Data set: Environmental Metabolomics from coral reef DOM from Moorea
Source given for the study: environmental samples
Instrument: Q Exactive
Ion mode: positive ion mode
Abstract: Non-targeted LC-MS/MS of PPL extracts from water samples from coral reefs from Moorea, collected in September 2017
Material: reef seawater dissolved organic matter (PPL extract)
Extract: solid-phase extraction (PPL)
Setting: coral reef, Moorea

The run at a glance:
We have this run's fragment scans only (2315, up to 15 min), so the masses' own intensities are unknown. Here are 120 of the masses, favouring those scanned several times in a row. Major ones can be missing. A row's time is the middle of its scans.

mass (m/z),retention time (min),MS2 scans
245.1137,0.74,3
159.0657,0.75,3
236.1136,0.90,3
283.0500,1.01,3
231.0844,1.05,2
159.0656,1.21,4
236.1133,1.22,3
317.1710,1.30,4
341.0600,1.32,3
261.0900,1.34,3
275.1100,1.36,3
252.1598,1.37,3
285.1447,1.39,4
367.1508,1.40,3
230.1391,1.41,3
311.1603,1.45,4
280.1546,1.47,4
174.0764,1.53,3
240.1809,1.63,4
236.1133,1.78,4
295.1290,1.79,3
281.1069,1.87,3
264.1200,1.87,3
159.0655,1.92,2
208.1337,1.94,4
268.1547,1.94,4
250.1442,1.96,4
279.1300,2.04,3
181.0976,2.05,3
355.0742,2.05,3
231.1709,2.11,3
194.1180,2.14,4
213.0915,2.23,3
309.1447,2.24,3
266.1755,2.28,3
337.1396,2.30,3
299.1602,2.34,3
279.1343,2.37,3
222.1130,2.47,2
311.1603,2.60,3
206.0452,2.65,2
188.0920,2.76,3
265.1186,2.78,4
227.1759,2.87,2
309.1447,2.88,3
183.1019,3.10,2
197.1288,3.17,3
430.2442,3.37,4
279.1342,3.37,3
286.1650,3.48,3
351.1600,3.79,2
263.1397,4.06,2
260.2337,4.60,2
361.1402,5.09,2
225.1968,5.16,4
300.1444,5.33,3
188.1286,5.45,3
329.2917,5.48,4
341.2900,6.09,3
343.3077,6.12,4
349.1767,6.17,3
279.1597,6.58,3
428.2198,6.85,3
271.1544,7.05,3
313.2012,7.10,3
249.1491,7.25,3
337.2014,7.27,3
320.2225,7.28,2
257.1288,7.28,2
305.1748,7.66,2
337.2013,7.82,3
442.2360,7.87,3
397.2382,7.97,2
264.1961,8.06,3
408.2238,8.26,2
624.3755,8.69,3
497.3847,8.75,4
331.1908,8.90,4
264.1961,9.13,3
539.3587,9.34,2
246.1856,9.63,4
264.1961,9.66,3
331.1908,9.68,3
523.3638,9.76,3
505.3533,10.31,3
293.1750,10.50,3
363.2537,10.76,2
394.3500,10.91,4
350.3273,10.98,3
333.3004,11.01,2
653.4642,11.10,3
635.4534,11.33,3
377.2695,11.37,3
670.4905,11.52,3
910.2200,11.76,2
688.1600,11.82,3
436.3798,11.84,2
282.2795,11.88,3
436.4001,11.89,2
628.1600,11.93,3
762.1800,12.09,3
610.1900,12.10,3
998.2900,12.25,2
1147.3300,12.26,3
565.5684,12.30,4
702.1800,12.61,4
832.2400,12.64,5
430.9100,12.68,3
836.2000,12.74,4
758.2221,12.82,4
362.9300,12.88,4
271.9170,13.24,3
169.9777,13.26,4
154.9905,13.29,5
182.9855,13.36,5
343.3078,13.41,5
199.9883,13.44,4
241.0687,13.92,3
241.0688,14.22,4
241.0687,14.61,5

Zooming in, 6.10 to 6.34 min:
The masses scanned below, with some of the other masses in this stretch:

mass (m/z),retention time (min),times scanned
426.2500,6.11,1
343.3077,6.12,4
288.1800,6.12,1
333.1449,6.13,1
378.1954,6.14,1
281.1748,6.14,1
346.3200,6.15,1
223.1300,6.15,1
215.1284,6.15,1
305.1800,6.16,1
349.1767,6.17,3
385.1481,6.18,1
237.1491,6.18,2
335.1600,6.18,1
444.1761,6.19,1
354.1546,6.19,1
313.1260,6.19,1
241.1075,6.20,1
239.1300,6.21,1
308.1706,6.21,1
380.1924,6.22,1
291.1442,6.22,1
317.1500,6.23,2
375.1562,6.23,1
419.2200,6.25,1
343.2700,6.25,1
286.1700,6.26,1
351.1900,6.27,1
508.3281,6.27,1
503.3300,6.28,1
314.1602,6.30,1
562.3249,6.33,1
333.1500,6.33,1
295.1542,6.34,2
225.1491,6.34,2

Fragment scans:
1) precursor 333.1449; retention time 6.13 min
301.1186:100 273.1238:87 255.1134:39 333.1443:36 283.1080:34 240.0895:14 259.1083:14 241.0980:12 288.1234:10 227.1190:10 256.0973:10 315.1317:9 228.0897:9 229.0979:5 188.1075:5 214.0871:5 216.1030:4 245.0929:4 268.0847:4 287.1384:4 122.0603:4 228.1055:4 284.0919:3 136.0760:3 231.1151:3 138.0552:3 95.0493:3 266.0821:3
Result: Ion C17H21N2O5+, likely [M+H]+ of C17H20N2O5; structure open.
Fragment ions:
- m/z 333.1443 C17H21N2O5+ precursor
- m/z 301.1186 C16H17N2O4+ (CH4O lost)
- m/z 288.1234 C16H18NO4+ (CH3NO lost)
- m/z 283.1080 C16H15N2O3+
- m/z 273.1238 C15H17N2O3+ (C2H4O2 lost)
- m/z 259.1083 C14H15N2O3+ (C3H6O2 lost)
- m/z 256.0973 C15H14NO3+ (C2H7NO2 lost)
- m/z 255.1134 C15H15N2O2+ (C2H6O3 lost)
- m/z 245.0929 C13H13N2O3+ (C4H8O2 lost)
- m/z 241.0980 C14H13N2O2+ (C3H8O3 lost)
- m/z 240.0895 C14H12N2O2+•
- m/z 229.0979 C13H13N2O2+
- m/z 227.1190 C14H15N2O+
- m/z 216.1030 C13H14NO2+
- m/z 214.0871 C13H12NO2+
- m/z 188.1075 C12H14NO+

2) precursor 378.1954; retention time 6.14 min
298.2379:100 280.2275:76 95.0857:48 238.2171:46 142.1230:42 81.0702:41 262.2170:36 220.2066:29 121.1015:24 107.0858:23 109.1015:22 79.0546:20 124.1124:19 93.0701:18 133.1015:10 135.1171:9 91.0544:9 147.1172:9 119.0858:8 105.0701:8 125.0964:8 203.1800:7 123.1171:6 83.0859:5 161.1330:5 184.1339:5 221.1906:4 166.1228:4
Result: Ion formula probably C17H32NO6S+.
Fragment ions:
- m/z 298.2379 C17H32NO3+ (SO3 lost)
- m/z 280.2275 C17H30NO2+ (H2O4S lost)
- m/z 238.2171 C15H28NO+
- m/z 221.1906 C15H25O+
- m/z 220.2066 C15H26N+
- m/z 203.1800 C15H23+
- m/z 184.1339 C10H18NO2+
- m/z 166.1228 C10H16NO+
- m/z 161.1330 C12H17+
- m/z 147.1172 C11H15+
- m/z 135.1171 C10H15+
- m/z 133.1015 C10H13+
- m/z 125.0964 C8H13O+
- m/z 123.1171 C9H15+
- m/z 121.1015 C9H13+
- m/z 119.0858 C9H11+
- m/z 109.1015 C8H13+
- m/z 107.0858 C8H11+
- m/z 105.0701 C8H9+
- m/z 95.0857 C7H11+
- m/z 93.0701 C7H9+
- m/z 91.0544 C7H7+
- m/z 83.0859 C6H11+
- m/z 81.0702 C6H9+
- m/z 79.0546 C6H7+

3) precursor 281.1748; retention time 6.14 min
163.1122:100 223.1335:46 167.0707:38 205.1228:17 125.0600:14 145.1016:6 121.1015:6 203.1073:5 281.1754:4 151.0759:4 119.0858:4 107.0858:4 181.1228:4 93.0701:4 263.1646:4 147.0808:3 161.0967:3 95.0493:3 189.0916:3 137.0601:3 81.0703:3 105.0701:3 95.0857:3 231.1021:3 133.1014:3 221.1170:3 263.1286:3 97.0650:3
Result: Ion C16H25O4+, likely [M+H]+ of C16H24O4; structure open.
Fragment ions:
- m/z 281.1754 C16H25O4+ precursor
- m/z 223.1335 C13H19O3+ (C3H6O lost)
- m/z 205.1228 C13H17O2+ (C3H8O2 lost)
- m/z 203.1073 C13H15O2+
- m/z 167.0707 C9H11O3+
- m/z 163.1122 C11H15O+
- m/z 151.0759 C9H11O2+
- m/z 145.1016 C11H13+
- m/z 125.0600 C7H9O2+
- m/z 121.1015 C9H13+

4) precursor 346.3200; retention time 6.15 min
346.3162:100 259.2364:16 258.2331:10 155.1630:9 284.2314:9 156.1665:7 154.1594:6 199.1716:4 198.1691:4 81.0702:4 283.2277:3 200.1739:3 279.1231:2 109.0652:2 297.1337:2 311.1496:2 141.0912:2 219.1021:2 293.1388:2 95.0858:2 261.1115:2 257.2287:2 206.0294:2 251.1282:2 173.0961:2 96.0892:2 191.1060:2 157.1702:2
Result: Low-mass fragments fit 154.1594 C10H20N+, 141.0912 C8H13O2+, 109.0652 C7H9O+, 95.0858 C7H11+, 81.0702 C6H9+.

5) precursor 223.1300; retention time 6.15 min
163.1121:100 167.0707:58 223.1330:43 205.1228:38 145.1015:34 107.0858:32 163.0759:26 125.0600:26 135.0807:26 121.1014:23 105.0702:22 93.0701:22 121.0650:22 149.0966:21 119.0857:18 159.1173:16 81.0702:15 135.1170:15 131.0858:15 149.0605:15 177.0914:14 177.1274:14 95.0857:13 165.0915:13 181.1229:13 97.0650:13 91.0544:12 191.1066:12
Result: Low-mass fragments fit 97.0650 C6H9O+, 95.0857 C7H11+, 81.0702 C6H9+.

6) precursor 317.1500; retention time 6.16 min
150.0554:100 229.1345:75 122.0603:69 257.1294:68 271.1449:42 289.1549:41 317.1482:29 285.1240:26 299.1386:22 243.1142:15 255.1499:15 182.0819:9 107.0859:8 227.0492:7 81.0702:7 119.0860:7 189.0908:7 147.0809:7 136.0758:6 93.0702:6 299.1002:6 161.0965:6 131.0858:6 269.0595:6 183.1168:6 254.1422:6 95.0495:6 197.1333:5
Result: Ion C17H21N2O4+, likely [M+H]+ of C17H20N2O4; structure open.
Fragment ions:
- m/z 317.1482 C17H21N2O4+ precursor
- m/z 299.1386 C17H19N2O3+ (H2O lost)
- m/z 289.1549 C16H21N2O3+ (CO lost)
- m/z 285.1240 C16H17N2O3+ (CH4O lost)
- m/z 271.1449 C16H19N2O2+ (CH2O2 lost)
- m/z 257.1294 C15H17N2O2+ (C2H4O2 lost)
- m/z 255.1499 C16H19N2O+ (CH2O3 lost)
- m/z 243.1142 C14H15N2O2+ (C3H6O2 lost)
- m/z 229.1345 C14H17N2O+ (C3H4O3 lost)
- m/z 197.1333 C15H17+
- m/z 189.0908 C12H13O2+
- m/z 183.1168 C14H15+
- m/z 182.0819 C9H12NO3+
- m/z 161.0965 C11H13O+
- m/z 150.0554 C8H8NO2+
- m/z 147.0809 C10H11O+
- m/z 136.0758 C8H10NO+
- m/z 131.0858 C10H11+
- m/z 122.0603 C7H8NO+
- m/z 119.0860 C9H11+
- m/z 107.0859 C8H11+
- m/z 95.0495 C6H7O+
- m/z 93.0702 C7H9+
- m/z 81.0702 C6H9+

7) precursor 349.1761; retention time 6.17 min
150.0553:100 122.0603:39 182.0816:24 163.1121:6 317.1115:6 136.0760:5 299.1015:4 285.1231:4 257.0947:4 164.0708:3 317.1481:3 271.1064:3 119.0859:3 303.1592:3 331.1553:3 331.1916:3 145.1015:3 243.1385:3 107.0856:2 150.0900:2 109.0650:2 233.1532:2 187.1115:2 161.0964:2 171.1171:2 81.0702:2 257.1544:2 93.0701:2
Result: Ion formula probably C18H25N2O5+. This scan alone may not settle the call.
Fragment ions:
- m/z 182.0816 C9H12NO3+
- m/z 163.1121 C11H15O+
- m/z 150.0553 C8H8NO2+
- m/z 136.0760 C8H10NO+
- m/z 122.0603 C7H8NO+

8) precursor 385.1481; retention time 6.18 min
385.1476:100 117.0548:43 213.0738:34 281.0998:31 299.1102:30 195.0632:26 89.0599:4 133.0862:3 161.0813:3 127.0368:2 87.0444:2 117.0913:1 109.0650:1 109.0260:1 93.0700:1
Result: Tentatively CC(O)CC(=O)OC(C)CC(=O)OC(C)CC(=O)OC(C)CC(=O)O (C16H26O9, [M+Na]+).
Chance of each structure for C16H26O9 [M+Na]+:
- CC(O)CC(=O)OC(C)CC(=O)OC(C)CC(=O)OC(C)CC(=O)O (0.56)
- other (0.44)
Fragment ions:
- m/z 385.1476 C16H26NaO9+ precursor
- m/z 299.1102 C12H20NaO7+ (C4H6O2 lost)
- m/z 281.0998 C12H18NaO6+
- m/z 213.0738 C8H14NaO5+
- m/z 195.0632 C8H12NaO4+
- m/z 161.0813 C7H13O4+
- m/z 133.0862 C6H13O3+
- m/z 127.0368 C4H8NaO3+
- m/z 117.0548 C5H9O3+
- m/z 89.0599 C4H9O2+

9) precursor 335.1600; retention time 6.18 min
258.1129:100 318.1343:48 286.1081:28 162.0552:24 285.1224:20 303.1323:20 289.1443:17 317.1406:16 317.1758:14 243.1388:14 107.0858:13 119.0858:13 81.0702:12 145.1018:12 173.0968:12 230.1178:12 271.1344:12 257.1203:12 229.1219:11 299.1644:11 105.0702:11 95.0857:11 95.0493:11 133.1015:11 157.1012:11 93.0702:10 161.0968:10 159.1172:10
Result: Composition C17H23N2O5+; not identified further.
Fragment ions:
- m/z 318.1343 C17H20NO5+ (NH3 lost)
- m/z 286.1081 C16H16NO4+
- m/z 258.1129 C15H16NO3+ (C2H7NO2 lost)
- m/z 243.1388 C16H19O2+ (CH4N2O3 lost)
- m/z 230.1178 C14H16NO2+
- m/z 229.1219 C15H17O2+
- m/z 173.0968 C12H13O+
- m/z 162.0552 C9H8NO2+
- m/z 161.0968 C11H13O+
- m/z 159.1172 C12H15+
- m/z 157.1012 C12H13+
- m/z 145.1018 C11H13+
- m/z 133.1015 C10H13+
- m/z 119.0858 C9H11+
- m/z 107.0858 C8H11+
- m/z 105.0702 C8H9+
- m/z 95.0857 C7H11+
- m/z 95.0493 C6H7O+
- m/z 93.0702 C7H9+
- m/z 81.0702 C6H9+

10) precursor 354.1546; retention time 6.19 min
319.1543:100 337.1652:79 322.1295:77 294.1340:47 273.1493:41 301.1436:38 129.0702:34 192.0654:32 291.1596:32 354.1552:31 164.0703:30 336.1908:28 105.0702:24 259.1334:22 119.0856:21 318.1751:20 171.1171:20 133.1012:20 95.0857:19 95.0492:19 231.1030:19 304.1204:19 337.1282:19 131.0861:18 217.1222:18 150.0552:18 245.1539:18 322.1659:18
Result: Composition C17H24NO7+; not identified further. This scan alone may not settle the call.
Fragment ions:
- m/z 354.1552 C17H24NO7+ precursor
- m/z 337.1282 C17H21O7+ (NH3 lost)
- m/z 322.1295 C16H20NO6+ (CH4O lost)
- m/z 294.1340 C15H20NO5+ (C2H4O2 lost)
- m/z 259.1334 C16H19O3+ (CH5NO4 lost)
- m/z 245.1539 C16H21O2+
- m/z 231.1030 C14H15O3+
- m/z 217.1222 C14H17O2+
- m/z 192.0654 C10H10NO3+
- m/z 171.1171 C13H15+
- m/z 164.0703 C9H10NO2+
- m/z 150.0552 C8H8NO2+
- m/z 133.1012 C10H13+
- m/z 131.0861 C10H11+
- m/z 129.0702 C10H9+
- m/z 119.0856 C9H11+
- m/z 105.0702 C8H9+
- m/z 95.0857 C7H11+
- m/z 95.0492 C6H7O+

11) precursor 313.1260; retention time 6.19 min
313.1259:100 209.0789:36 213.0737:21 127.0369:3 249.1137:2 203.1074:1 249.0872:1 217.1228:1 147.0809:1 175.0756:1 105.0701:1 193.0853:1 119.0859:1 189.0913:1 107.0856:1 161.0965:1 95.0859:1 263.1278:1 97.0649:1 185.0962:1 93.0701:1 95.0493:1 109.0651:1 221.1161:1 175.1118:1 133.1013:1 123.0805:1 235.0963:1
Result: Ion C13H22NaO7+, likely [M+Na]+ of C13H22O7; structure open.
Chance of each structure for C13H22O7 [M+Na]+:
- COC(=O)CC(C)OC(=O)CC(C)OC(=O)CC(C)O (0.11)
- other (0.89)
Fragment ions:
- m/z 313.1259 C13H22NaO7+ precursor
- m/z 213.0737 C8H14NaO5+
- m/z 209.0789 C9H14NaO4+
- m/z 127.0369 C4H8NaO3+

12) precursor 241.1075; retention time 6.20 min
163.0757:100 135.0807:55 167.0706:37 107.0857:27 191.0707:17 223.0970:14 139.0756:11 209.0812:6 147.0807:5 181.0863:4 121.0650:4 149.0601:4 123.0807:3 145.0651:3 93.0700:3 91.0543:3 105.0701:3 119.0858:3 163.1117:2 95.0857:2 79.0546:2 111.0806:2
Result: Ion C12H17O5+, likely [M+H]+ of C12H16O5; structure open.
Fragment ions:
- m/z 223.0970 C12H15O4+ (H2O lost)
- m/z 209.0812 C11H13O4+ (CH4O lost)
- m/z 191.0707 C11H11O3+
- m/z 181.0863 C10H13O3+ (C2H4O2 lost)
- m/z 167.0706 C9H11O3+ (C3H6O2 lost)
- m/z 163.0757 C10H11O2+ (C2H6O3 lost)
- m/z 147.0807 C10H11O+ (C2H6O4 lost)
- m/z 139.0756 C8H11O2+
- m/z 135.0807 C9H11O+
- m/z 107.0857 C8H11+

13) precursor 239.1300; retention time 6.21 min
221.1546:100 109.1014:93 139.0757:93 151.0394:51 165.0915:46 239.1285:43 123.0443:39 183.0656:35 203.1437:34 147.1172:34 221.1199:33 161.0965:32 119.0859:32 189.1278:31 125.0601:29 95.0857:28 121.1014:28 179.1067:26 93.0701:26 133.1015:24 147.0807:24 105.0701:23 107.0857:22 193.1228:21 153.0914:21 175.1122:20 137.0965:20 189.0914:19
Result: Mass differences fit H2O to 221.1199. Low-mass fragments fit 165.0915 C10H13O2+, 153.0914 C9H13O2+, 147.1172 C11H15+, 139.0757 C8H11O2+, 137.0965 C9H13O+, 133.1015 C10H13+, 125.0601 C7H9O2+, 123.0443 C7H7O2+, 121.1014 C9H13+, 119.0859 C9H11+, 109.1014 C8H13+, 107.0857 C8H11+, 105.0701 C8H9+, 95.0857 C7H11+, 93.0701 C7H9+.

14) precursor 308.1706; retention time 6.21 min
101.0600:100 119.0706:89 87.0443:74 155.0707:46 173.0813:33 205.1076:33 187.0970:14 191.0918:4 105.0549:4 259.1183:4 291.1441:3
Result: Appears at about the same time as scan 11, and the two masses fit one molecule, C13H22O7, as [M+Na]+ there and [M+NH4]+ here. Tentatively COC(=O)CC(C)OC(=O)CC(C)OC(=O)CC(C)O (C13H22O7, [M+NH4]+). Likely class: Carboxylic acids and derivatives.
Chance of each structure for C13H22O7 [M+NH4]+:
- COC(=O)CC(C)OC(=O)CC(C)OC(=O)CC(C)O (0.51)
- other (0.49)
Fragment ions:
- m/z 259.1183 C12H19O6+
- m/z 205.1076 C9H17O5+
- m/z 191.0918 C8H15O5+
- m/z 187.0970 C9H15O4+
- m/z 173.0813 C8H13O4+
- m/z 155.0707 C8H11O3+
- m/z 119.0706 C5H11O3+
- m/z 105.0549 C4H9O3+
- m/z 101.0600 C5H9O2+
- m/z 87.0443 C4H7O2+

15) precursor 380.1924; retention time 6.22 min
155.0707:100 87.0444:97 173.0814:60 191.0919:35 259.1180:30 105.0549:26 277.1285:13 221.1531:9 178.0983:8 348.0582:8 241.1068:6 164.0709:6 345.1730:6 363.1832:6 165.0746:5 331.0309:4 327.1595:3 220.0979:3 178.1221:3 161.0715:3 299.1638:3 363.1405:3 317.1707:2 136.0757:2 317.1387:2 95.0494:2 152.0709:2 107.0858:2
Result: Appears at about the same time as scan 8, and together they fit one molecule, C16H26O9, as [M+Na]+ there and [M+NH4]+ here. Likely CC(O)CC(=O)OC(C)CC(=O)OC(C)CC(=O)OC(C)CC(=O)O (C16H26O9, [M+NH4]+). Likely class: Carboxylic acids and derivatives.
Chance of each structure for C16H26O9 [M+NH4]+:
- CC(O)CC(=O)OC(C)CC(=O)OC(C)CC(=O)OC(C)CC(=O)O (0.70)
- other (0.30)
Fragment ions:
- m/z 277.1285 C12H21O7+
- m/z 259.1180 C12H19O6+
- m/z 221.1531 C14H21O2+
- m/z 191.0919 C8H15O5+
- m/z 173.0814 C8H13O4+
- m/z 164.0709 C9H10NO2+
- m/z 155.0707 C8H11O3+
- m/z 105.0549 C4H9O3+
- m/z 87.0444 C4H7O2+

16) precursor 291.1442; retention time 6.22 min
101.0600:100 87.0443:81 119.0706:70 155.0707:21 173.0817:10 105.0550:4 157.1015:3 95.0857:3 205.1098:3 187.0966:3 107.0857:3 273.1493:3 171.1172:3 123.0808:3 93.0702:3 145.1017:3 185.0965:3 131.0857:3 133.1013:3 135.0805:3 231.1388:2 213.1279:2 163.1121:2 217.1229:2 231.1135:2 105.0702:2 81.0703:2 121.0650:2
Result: Comes out with scan 14, and together they fit one molecule, C13H22O7, as [M+NH4]+ there and [M+H]+ here. The ion is then C13H23O7+.
Fragment ions:
- m/z 173.0817 C8H13O4+
- m/z 155.0707 C8H11O3+
- m/z 119.0706 C5H11O3+
- m/z 101.0600 C5H9O2+
- m/z 87.0443 C4H7O2+

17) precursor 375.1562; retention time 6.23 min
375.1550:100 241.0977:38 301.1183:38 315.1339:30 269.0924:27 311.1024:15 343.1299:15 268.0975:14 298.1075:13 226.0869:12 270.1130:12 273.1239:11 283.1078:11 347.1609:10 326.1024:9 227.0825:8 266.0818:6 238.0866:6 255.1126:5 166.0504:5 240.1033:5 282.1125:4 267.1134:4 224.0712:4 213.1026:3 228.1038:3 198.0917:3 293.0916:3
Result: Ion C19H23N2O6+, likely [M+H]+ of C19H22N2O6; structure open.
Fragment ions:
- m/z 375.1550 C19H23N2O6+ precursor
- m/z 347.1609 C18H23N2O5+ (CO lost)
- m/z 343.1299 C18H19N2O5+ (CH4O lost)
- m/z 326.1024 C18H16NO5+
- m/z 315.1339 C17H19N2O4+ (C2H4O2 lost)
- m/z 311.1024 C17H15N2O4+
- m/z 301.1183 C16H17N2O4+ (C3H6O2 lost)
- m/z 298.1075 C17H16NO4+ (C2H7NO2 lost)
- m/z 283.1078 C16H15N2O3+ (C3H8O3 lost)
- m/z 282.1125 C17H16NO3+ (C2H7NO3 lost)
- m/z 273.1239 C15H17N2O3+
- m/z 270.1130 C16H16NO3+
- m/z 269.0924 C15H13N2O3+
- m/z 268.0975 C16H14NO3+
- m/z 267.1134 C16H15N2O2+
- m/z 266.0818 C16H12NO3+
- m/z 255.1126 C15H15N2O2+
- m/z 241.0977 C14H13N2O2+
- m/z 240.1033 C15H14NO2+
- m/z 238.0866 C15H12NO2+
- m/z 227.0825 C13H11N2O2+
- m/z 226.0869 C14H12NO2+
- m/z 224.0712 C14H10NO2+
- m/z 213.1026 C13H13N2O+
- m/z 198.0917 C13H12NO+
- m/z 166.0504 C8H8NO3+

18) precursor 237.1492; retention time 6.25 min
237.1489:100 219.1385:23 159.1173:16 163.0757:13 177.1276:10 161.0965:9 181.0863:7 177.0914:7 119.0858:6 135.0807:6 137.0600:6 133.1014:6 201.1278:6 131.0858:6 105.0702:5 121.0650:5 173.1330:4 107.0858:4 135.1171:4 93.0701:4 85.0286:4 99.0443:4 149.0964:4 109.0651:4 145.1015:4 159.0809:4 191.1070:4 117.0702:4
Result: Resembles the [M+H]+ spectrum of parthenolide (C=C1C(=O)OC2C1CCC(C)=CCCC1(C)OC21, m/z 249.1485); the precursor differs by -C. Ion C14H21O3+, neutral C14H20O3. The formula is firmer than the structure.
Fragment ions:
- m/z 237.1489 C14H21O3+ precursor
- m/z 219.1385 C14H19O2+ (H2O lost)
- m/z 201.1278 C14H17O+ (2 H2O lost)
- m/z 191.1070 C12H15O2+ (C2H6O lost)
- m/z 177.1276 C12H17O+ (C2H4O2 lost)
- m/z 177.0914 C11H13O2+ (C3H8O lost)
- m/z 173.1330 C13H17+ (CH2O2 + H2O lost)
- m/z 163.0757 C10H11O2+ (C4H10O lost)
- m/z 161.0965 C11H13O+ (C3H8O2 lost)
- m/z 159.1173 C12H15+ (C2H6O3 lost)
- m/z 159.0809 C11H11O+
- m/z 149.0964 C10H13O+ (C4H8O2 lost)
- m/z 145.1015 C11H13+ (C3H8O3 lost)
- m/z 137.0600 C8H9O2+
- m/z 135.1171 C10H15+
- m/z 135.0807 C9H11O+
- m/z 133.1014 C10H13+
- m/z 131.0858 C10H11+
- m/z 121.0650 C8H9O+
- m/z 119.0858 C9H11+
- m/z 117.0702 C9H9+
- m/z 109.0651 C7H9O+
- m/z 107.0858 C8H11+
- m/z 105.0702 C8H9+
- m/z 93.0701 C7H9+

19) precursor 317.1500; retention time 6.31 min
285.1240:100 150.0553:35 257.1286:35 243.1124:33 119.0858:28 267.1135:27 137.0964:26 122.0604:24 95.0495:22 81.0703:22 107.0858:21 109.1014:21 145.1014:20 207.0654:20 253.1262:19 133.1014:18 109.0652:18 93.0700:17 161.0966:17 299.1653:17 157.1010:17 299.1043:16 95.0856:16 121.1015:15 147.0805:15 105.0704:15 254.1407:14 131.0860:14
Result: Mass differences fit CH4O to 285.1240, C2H4O2 to 257.1286. Candidate ion formulas, none certain: C17H21N2O4+, score 0.58. If right, neutral C17H20N2O4, [M+H]+. If C17H21N2O4+: assigned ions: 285.1240 C16H17N2O3+, 267.1135 C16H15N2O2+, 257.1286 C15H17N2O2+, 243.1124 C14H15N2O2+, 207.0654 C11H11O4+, 161.0966 C11H13O+, 157.1010 C12H13+, 150.0553 C8H8NO2+, 147.0805 C10H11O+, 145.1014 C11H13+, 137.0964 C9H13O+, 133.1014 C10H13+, 131.0860 C10H11+, 122.0604 C7H8NO+, 121.1015 C9H13+, 119.0858 C9H11+, 109.1014 C8H13+, 109.0652 C7H9O+, 107.0858 C8H11+, 105.0704 C8H9+, 95.0856 C7H11+, 95.0495 C6H7O+, 93.0700 C7H9+, 81.0703 C6H9+.

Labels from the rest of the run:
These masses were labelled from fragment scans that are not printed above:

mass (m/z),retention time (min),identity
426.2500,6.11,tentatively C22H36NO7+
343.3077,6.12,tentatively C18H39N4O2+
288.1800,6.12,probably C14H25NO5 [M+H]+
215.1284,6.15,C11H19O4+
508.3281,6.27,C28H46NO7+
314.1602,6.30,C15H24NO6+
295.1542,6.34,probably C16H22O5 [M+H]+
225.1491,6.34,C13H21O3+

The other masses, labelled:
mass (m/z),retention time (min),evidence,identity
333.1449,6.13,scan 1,probably C17H20N2O5 [M+H]+
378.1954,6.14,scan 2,tentatively C17H32NO6S+
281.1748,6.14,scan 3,probably C16H24O4 [M+H]+
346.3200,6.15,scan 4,unknown
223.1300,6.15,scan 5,unknown
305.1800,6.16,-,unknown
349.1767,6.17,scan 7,tentatively C18H25N2O5+
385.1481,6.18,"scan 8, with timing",probably [M+Na]+ of the molecule that gives 380.1924 (C16H26O9)
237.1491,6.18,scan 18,probably C14H20O3 [M+H]+
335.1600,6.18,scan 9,C17H23N2O5+
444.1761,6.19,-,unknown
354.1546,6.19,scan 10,probably C17H24NO7+
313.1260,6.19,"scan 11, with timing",probably [M+Na]+ of the molecule that gives 308.1706 (tentatively COC(=O)CC(C)OC(=O)CC(C)OC(=O)CC(C)O)
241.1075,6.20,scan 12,probably C12H16O5 [M+H]+
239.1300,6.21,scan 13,unknown
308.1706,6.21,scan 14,"tentatively COC(=O)CC(C)OC(=O)CC(C)OC(=O)CC(C)O, C13H22O7 [M+NH4]+"
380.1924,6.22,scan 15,"likely CC(O)CC(=O)OC(C)CC(=O)OC(C)CC(=O)OC(C)CC(=O)O, C16H26O9 [M+NH4]+"
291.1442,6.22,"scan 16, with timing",probably [M+H]+ of the molecule that gives 308.1706 (tentatively COC(=O)CC(C)OC(=O)CC(C)OC(=O)CC(C)O)
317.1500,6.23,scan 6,probably C17H20N2O4 [M+H]+
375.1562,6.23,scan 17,probably C19H22N2O6 [M+H]+
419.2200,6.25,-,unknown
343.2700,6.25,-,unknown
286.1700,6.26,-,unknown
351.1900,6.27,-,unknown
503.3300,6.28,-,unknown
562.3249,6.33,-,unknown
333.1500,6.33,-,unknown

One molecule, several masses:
- At 6.21 min, 3 masses probably come from one molecule, tentatively COC(=O)CC(C)OC(=O)CC(C)OC(=O)CC(C)O (C13H22O7): 308.1706 [M+NH4]+, 291.1442 [M+H]+ and 313.1260 [M+Na]+.
- At 6.22 min, 2 masses probably come from one molecule, likely CC(O)CC(=O)OC(C)CC(=O)OC(C)CC(=O)OC(C)CC(=O)O (C16H26O9): 380.1924 [M+NH4]+ and 385.1481 [M+Na]+.